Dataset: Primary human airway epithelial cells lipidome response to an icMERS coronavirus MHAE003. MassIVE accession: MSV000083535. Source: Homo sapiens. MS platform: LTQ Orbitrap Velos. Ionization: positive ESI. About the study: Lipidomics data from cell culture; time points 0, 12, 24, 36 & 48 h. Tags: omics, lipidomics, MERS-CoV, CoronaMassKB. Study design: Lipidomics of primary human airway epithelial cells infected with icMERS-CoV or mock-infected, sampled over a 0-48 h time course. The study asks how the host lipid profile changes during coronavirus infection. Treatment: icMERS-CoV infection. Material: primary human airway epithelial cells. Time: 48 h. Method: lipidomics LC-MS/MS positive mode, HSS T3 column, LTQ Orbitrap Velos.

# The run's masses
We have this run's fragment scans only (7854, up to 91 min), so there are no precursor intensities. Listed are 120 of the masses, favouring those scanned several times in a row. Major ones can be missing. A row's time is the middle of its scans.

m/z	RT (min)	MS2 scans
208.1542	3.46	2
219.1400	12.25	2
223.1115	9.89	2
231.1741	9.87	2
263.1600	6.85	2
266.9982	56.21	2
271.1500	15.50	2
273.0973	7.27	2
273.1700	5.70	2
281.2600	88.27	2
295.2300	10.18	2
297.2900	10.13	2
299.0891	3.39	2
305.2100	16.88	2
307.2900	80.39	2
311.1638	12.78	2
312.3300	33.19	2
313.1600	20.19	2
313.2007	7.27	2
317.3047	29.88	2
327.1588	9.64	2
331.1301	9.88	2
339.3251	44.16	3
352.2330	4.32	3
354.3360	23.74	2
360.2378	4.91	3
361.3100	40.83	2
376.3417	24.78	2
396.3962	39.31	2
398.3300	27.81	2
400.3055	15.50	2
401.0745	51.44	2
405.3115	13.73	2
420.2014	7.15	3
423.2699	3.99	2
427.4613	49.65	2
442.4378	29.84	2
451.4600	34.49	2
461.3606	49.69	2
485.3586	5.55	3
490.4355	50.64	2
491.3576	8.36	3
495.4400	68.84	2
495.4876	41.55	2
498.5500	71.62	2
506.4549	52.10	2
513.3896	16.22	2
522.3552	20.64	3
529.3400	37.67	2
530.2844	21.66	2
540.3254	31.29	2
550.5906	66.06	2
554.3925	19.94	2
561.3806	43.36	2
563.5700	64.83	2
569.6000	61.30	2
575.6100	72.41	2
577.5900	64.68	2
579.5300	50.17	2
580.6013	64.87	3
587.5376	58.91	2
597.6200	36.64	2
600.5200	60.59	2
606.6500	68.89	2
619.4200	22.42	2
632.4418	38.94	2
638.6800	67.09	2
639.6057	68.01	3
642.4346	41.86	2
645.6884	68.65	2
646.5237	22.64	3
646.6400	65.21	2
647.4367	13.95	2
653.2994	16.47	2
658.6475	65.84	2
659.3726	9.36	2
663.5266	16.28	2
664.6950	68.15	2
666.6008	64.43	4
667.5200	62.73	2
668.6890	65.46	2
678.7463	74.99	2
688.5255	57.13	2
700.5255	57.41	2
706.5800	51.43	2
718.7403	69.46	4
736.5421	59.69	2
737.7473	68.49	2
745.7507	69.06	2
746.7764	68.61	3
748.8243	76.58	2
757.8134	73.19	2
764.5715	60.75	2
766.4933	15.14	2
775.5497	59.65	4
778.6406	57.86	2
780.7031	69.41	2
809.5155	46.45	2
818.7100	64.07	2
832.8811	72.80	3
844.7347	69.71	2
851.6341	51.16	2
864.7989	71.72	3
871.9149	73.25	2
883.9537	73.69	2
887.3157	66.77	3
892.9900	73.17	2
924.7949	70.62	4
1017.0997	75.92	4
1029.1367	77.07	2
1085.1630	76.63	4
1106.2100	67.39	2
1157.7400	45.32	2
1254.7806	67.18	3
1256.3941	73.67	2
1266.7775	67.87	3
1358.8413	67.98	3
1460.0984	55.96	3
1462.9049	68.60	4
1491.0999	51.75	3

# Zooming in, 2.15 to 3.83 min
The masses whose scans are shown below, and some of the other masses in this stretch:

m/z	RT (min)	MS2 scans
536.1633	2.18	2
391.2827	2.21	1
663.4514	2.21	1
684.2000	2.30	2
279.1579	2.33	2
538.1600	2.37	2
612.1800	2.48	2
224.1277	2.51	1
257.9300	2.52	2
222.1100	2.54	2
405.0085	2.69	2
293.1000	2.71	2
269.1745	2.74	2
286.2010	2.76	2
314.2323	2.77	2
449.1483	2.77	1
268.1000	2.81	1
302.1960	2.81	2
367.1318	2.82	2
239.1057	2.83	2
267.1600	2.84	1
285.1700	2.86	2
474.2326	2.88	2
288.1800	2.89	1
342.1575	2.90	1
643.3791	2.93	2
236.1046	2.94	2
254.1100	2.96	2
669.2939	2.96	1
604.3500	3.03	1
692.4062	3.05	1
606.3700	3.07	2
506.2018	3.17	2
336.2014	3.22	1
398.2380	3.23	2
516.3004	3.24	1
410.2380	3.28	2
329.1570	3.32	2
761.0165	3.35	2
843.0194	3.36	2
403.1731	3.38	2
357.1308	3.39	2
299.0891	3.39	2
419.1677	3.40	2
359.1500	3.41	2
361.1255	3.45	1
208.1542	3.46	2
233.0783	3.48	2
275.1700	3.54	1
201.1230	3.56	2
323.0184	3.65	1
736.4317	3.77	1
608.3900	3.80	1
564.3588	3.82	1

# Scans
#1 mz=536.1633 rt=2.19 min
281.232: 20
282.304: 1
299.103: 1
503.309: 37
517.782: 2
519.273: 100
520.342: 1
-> Reads as siloxane background ion. A better scan would help confirm this. Confidence 0.93.

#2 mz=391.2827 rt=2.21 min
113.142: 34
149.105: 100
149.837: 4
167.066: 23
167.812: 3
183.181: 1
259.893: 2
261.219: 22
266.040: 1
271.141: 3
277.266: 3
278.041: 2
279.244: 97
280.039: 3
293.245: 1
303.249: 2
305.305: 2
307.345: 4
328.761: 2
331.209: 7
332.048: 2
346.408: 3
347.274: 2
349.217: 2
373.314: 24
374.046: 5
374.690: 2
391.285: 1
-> Ion formula probably C24H39O4+. A better scan would help confirm this. Much of the strong signal is not assigned to this ion.

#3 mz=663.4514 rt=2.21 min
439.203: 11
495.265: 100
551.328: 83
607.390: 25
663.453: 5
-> [M+H]+ of C42H63O4P, probably Tris(2,4-di-tert-butylphenyl)phosphate, CC(C)(C)c1ccc(OP(=O)(Oc2ccc(C(C)(C)C)cc2C(C)(C)C)Oc2ccc(C(C)(C)C)cc2C(C)(C)C)c(C(C)(C)C)c1. Confidence 0.80.
Structure candidates for C42H63O4P [M+H]+, most likely first: Tris(2,4-di-tert-butylphenyl)phosphate, CC(C)(C)c1ccc(OP(=O)(Oc2ccc(C(C)(C)C)cc2C(C)(C)C)Oc2ccc(C(C)(C)C)cc2C(C)(C)C)c(C(C)(C)C)c1: 80%; tris(3,5-ditert-butylphenyl) phosphate, CC(C)(C)c1cc(OP(=O)(Oc2cc(C(C)(C)C)cc(C(C)(C)C)c2)Oc2cc(C(C)(C)C)cc(C(C)(C)C)c2)cc(C(C)(C)C)c1: 4%; something else: 16%
Peak assignments: m/z 663.453 C42H64O4P+ precursor; m/z 607.390 C38H56O4P+ (C4H8 lost); m/z 551.328 C34H48O4P+ (C8H16 lost); m/z 495.265 C30H40O4P+ (C12H24 lost); m/z 439.203 C26H32O4P+

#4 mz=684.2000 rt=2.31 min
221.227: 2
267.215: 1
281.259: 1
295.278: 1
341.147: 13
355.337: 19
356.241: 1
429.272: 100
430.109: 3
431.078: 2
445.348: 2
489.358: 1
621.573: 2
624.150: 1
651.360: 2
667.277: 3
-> Reads as siloxane background ion. A better scan would help confirm this. Confidence 0.93.

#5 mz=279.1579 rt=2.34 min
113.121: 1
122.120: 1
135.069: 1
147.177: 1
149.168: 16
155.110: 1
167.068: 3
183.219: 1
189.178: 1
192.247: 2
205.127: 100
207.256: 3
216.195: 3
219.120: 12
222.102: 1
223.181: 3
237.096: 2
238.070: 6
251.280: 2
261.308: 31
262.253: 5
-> Ion formula probably C16H23O4+. Much of the strong signal is not assigned to this ion.

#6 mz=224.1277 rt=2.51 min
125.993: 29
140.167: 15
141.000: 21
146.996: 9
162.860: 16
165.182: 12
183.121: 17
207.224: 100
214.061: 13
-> Ion formula probably C12H18NO3+. Much of the strong signal is not assigned to this ion.

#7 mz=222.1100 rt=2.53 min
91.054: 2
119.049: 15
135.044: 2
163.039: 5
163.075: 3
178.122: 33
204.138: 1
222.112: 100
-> Ion C12H16NO3+, likely [M+H]+ of C12H15NO3; structure open. Confidence 0.87.
Peak assignments: m/z 222.112 C12H16NO3+ precursor; m/z 178.122 C11H16NO+ (CO2 lost); m/z 163.075 C10H11O2+ (C2H5NO lost); m/z 163.039 C9H7O3+ (C3H9N lost); m/z 135.044 C8H7O2+ (C4H9NO lost); m/z 119.049 C8H7O+ (C4H9NO2 lost); m/z 91.054 C7H7+ (C5H9NO3 lost)

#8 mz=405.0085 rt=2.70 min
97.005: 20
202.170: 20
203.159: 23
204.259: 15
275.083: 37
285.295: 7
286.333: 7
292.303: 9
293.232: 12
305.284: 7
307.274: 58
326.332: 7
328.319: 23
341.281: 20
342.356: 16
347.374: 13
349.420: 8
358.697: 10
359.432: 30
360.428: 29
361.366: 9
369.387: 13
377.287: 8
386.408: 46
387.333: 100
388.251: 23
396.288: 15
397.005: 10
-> The ion is C9H15N2O12P2+. A better scan would help confirm this. Much of the strong signal is not assigned to this ion.

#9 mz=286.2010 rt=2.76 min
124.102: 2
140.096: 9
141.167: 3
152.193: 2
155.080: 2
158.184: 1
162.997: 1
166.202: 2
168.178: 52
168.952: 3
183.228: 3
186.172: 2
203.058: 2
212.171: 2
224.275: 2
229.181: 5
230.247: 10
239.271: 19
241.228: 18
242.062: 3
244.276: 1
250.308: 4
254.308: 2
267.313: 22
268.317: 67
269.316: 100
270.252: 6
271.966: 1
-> Ion formula probably C15H28NO4+. This ion alone may not settle the call. Much of the strong signal is not assigned to this ion.

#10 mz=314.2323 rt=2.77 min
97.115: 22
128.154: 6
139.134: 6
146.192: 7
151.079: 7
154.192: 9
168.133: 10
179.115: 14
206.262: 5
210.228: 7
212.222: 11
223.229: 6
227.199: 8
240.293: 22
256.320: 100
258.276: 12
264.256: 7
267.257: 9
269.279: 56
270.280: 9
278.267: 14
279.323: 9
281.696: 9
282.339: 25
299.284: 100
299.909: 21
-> Ion formula probably C17H32NO4+. A better scan would help confirm this. Much of the strong signal is not assigned to this ion.

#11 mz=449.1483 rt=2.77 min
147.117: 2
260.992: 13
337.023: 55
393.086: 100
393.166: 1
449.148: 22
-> Ion formula probably C19H31O8P2+. A better scan would help confirm this. Confidence 0.71.
Structure candidates for C19H30O8P2 [M+H]+, most likely first: CC(C)(C)c1ccc(OP2(=O)OCC3(COP(=O)(O)OC3)CO2)c(C(C)(C)C)c1: 32%; something else: 68%
Peak assignments: m/z 449.148 C19H31O8P2+ precursor; m/z 393.086 C15H23O8P2+ (C4H8 lost); m/z 337.023 C11H15O8P2+ (C8H16 lost); m/z 260.992 C5H11O8P2+ (C14H20 lost)

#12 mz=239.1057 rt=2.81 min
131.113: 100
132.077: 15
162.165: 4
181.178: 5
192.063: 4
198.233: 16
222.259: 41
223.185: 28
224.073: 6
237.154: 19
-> Ion formula probably C8H19N2O4S+.

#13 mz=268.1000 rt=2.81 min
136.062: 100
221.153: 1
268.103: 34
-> Ion formula probably C13H18NO3S+. A better scan would help confirm this. Much of the strong signal is not assigned to this ion.

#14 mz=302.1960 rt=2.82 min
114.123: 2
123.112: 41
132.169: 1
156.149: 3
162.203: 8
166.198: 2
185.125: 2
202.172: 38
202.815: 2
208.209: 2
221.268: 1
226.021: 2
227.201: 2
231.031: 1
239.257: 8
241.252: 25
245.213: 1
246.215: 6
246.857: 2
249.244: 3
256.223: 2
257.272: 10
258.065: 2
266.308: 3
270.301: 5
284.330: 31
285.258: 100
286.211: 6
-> The ion is C15H28NO5+. A better scan would help confirm this. Much of the strong signal is not assigned to this ion.

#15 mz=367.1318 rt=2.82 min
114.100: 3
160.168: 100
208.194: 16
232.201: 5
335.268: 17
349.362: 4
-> The ion is C17H23N2O5S+. A better scan would help confirm this. Much of the strong signal is not assigned to this ion.

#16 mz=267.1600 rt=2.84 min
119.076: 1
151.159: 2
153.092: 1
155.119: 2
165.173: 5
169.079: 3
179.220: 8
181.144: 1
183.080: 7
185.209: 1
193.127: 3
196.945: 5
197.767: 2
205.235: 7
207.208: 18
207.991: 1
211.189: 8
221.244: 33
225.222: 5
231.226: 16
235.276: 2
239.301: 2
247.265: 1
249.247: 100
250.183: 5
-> Ion formula probably C15H23O4+. A better scan would help confirm this. Much of the strong signal is not assigned to this ion.

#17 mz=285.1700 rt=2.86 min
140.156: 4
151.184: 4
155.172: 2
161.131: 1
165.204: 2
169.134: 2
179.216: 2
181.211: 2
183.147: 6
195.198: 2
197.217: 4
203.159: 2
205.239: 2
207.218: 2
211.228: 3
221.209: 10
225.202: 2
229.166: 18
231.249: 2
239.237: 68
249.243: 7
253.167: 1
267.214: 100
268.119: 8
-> The ion is C15H25O5+. A better scan would help confirm this. Much of the strong signal is not assigned to this ion.

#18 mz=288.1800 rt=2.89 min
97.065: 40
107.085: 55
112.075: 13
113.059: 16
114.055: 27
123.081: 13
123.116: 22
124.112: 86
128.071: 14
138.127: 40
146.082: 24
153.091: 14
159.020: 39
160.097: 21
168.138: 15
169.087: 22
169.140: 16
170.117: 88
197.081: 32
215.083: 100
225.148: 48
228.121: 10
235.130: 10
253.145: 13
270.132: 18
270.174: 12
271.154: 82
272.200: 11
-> The ion is C14H26NO5+. Confidence 0.98.
Peak assignments: m/z 271.154 C14H23O5+ (NH3 lost); m/z 225.148 C13H21O3+ (CH5NO2 lost); m/z 170.117 C9H16NO2+ (C5H10O3 lost); m/z 169.087 C9H13O3+ (C5H13NO2 lost); m/z 168.138 C10H18NO+ (C4H8O4 lost); m/z 160.097 C7H14NO3+ (C7H12O2 lost); m/z 153.091 C9H13O2+ (C5H13NO3 lost); m/z 146.082 C6H12NO3+ (C8H14O2 lost); m/z 138.127 C9H16N+ (C5H10O5 lost); m/z 128.071 C6H10NO2+ (C8H16O3 lost); m/z 124.112 C8H14N+ (C6H12O5 lost); m/z 123.116 C9H15+ (C5H11NO5 lost); m/z 123.081 C8H11O+ (C6H15NO4 lost); m/z 114.055 C5H8NO2+ (C9H18O3 lost); m/z 113.059 C6H9O2+ (C8H17NO3 lost); m/z 112.075 C6H10NO+ (C8H16O4 lost); m/z 107.085 C8H11+ (C6H15NO5 lost); m/z 97.065 C6H9O+ (C8H17NO4 lost)

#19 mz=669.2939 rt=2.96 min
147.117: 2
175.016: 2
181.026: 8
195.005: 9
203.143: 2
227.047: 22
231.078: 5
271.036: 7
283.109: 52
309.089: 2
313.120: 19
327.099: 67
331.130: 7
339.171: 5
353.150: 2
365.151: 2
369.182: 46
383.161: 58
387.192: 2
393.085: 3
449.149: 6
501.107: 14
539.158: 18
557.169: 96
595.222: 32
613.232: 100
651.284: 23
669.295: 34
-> Formula only (level 4): C36H42F2N2O8, [M+H]+.
Peak assignments: m/z 669.295 C36H43F2N2O8+ precursor; m/z 651.284 C36H41F2N2O7+ (H2O lost); m/z 613.232 C32H35F2N2O8+ (C4H8 lost); m/z 595.222 C32H33F2N2O7+ (C4H10O lost); m/z 557.169 C28H27F2N2O8+ (C8H16 lost); m/z 539.158 C28H25F2N2O7+ (C8H18O lost); m/z 501.107 C24H19F2N2O8+ (C12H24 lost); m/z 181.026 C4H6FN2O5+

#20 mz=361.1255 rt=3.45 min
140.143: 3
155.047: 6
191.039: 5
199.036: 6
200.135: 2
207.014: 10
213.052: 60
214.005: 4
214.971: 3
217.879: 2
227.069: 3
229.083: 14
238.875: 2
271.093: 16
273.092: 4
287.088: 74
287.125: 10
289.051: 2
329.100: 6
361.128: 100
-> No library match. No formula scored well. Precursor loses C2H2O3 to 287.125, C5H8O4 to 229.083.

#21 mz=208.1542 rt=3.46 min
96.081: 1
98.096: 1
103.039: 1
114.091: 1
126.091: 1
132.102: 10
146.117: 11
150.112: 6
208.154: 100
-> The ion is C9H22NO4+. Confidence 1.00.
Structure candidates for C9H22NO4 [M]+, most likely first: tris(2-hydroxyethyl)-(2-hydroxypropyl)azanium, CC(O)C[N+](CCO)(CCO)CCO: 19%; tris(2-hydroxyethyl)-(3-hydroxypropyl)azanium, OCCC[N+](CCO)(CCO)CCO: 9%; something else: 72%
Peak assignments: m/z 208.154 C9H22NO4+ precursor; m/z 150.112 C6H16NO3+ (C3H6O lost); m/z 146.117 C7H16NO2+ (C2H6O2 lost); m/z 132.102 C6H14NO2+ (C3H8O2 lost); m/z 126.091 C7H12NO+; m/z 114.091 C6H12NO+; m/z 103.039 C4H7O3+; m/z 98.096 C6H12N+; m/z 96.081 C6H10N+

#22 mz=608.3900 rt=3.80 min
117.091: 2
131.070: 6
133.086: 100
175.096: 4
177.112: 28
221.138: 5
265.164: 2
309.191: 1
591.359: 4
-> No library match. Formula candidates: C32H54N3O8+ 0.11.

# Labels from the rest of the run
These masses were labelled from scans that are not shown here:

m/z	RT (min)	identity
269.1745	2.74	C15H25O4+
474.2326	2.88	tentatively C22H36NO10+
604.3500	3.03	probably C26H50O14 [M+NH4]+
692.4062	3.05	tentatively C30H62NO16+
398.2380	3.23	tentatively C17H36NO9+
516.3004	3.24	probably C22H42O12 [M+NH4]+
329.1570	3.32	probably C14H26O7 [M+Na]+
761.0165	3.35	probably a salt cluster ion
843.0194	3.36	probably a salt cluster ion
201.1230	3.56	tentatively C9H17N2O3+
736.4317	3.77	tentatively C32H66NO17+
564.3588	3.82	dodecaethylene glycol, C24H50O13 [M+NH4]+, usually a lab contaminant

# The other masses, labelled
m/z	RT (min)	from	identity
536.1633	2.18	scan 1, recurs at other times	probably a siloxane background ion (perhaps background, or a peak's tail)
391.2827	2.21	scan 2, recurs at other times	tentatively C24H39O4+ (the spectrum may be mixed) (perhaps background, or a peak's tail)
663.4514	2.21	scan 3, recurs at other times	likely Tris(2,4-di-tert-butylphenyl)phosphate, C42H63O4P [M+H]+, usually a lab contaminant (perhaps background, or a peak's tail)
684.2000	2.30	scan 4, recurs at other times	probably a siloxane background ion (perhaps background, or a peak's tail)
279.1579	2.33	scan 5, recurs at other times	tentatively C16H23O4+ (the spectrum may be mixed) (perhaps background, or a peak's tail)
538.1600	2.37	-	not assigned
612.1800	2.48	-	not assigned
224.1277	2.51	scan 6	tentatively C12H18NO3+ (the spectrum may be mixed)
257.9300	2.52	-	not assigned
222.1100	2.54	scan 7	probably C12H15NO3 [M+H]+
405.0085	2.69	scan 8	probably C9H15N2O12P2+ (the spectrum may be mixed)
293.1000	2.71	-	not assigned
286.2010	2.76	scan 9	tentatively C15H28NO4+ (the spectrum may be mixed)
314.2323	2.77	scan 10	tentatively C17H32NO4+ (the spectrum may be mixed)
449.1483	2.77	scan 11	tentatively C19H31O8P2+
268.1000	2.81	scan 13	tentatively C13H18NO3S+ (the spectrum may be mixed)
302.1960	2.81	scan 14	probably C15H28NO5+ (the spectrum may be mixed)
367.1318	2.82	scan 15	probably C17H23N2O5S+ (the spectrum may be mixed)
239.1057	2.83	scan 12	tentatively C8H19N2O4S+
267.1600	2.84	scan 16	tentatively C15H23O4+ (the spectrum may be mixed)
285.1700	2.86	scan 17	probably C15H25O5+ (the spectrum may be mixed)
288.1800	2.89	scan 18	C14H26NO5+
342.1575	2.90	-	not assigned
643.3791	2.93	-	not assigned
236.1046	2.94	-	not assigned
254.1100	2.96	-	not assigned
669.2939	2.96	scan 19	probably C36H42F2N2O8 [M+H]+
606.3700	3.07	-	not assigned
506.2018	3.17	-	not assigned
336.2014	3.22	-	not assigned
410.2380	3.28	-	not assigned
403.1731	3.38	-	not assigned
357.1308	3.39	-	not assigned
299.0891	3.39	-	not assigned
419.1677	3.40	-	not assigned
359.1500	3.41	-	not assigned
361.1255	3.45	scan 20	not assigned
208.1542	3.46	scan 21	C9H22NO4+
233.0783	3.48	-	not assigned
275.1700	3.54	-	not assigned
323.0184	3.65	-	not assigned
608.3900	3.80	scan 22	not assigned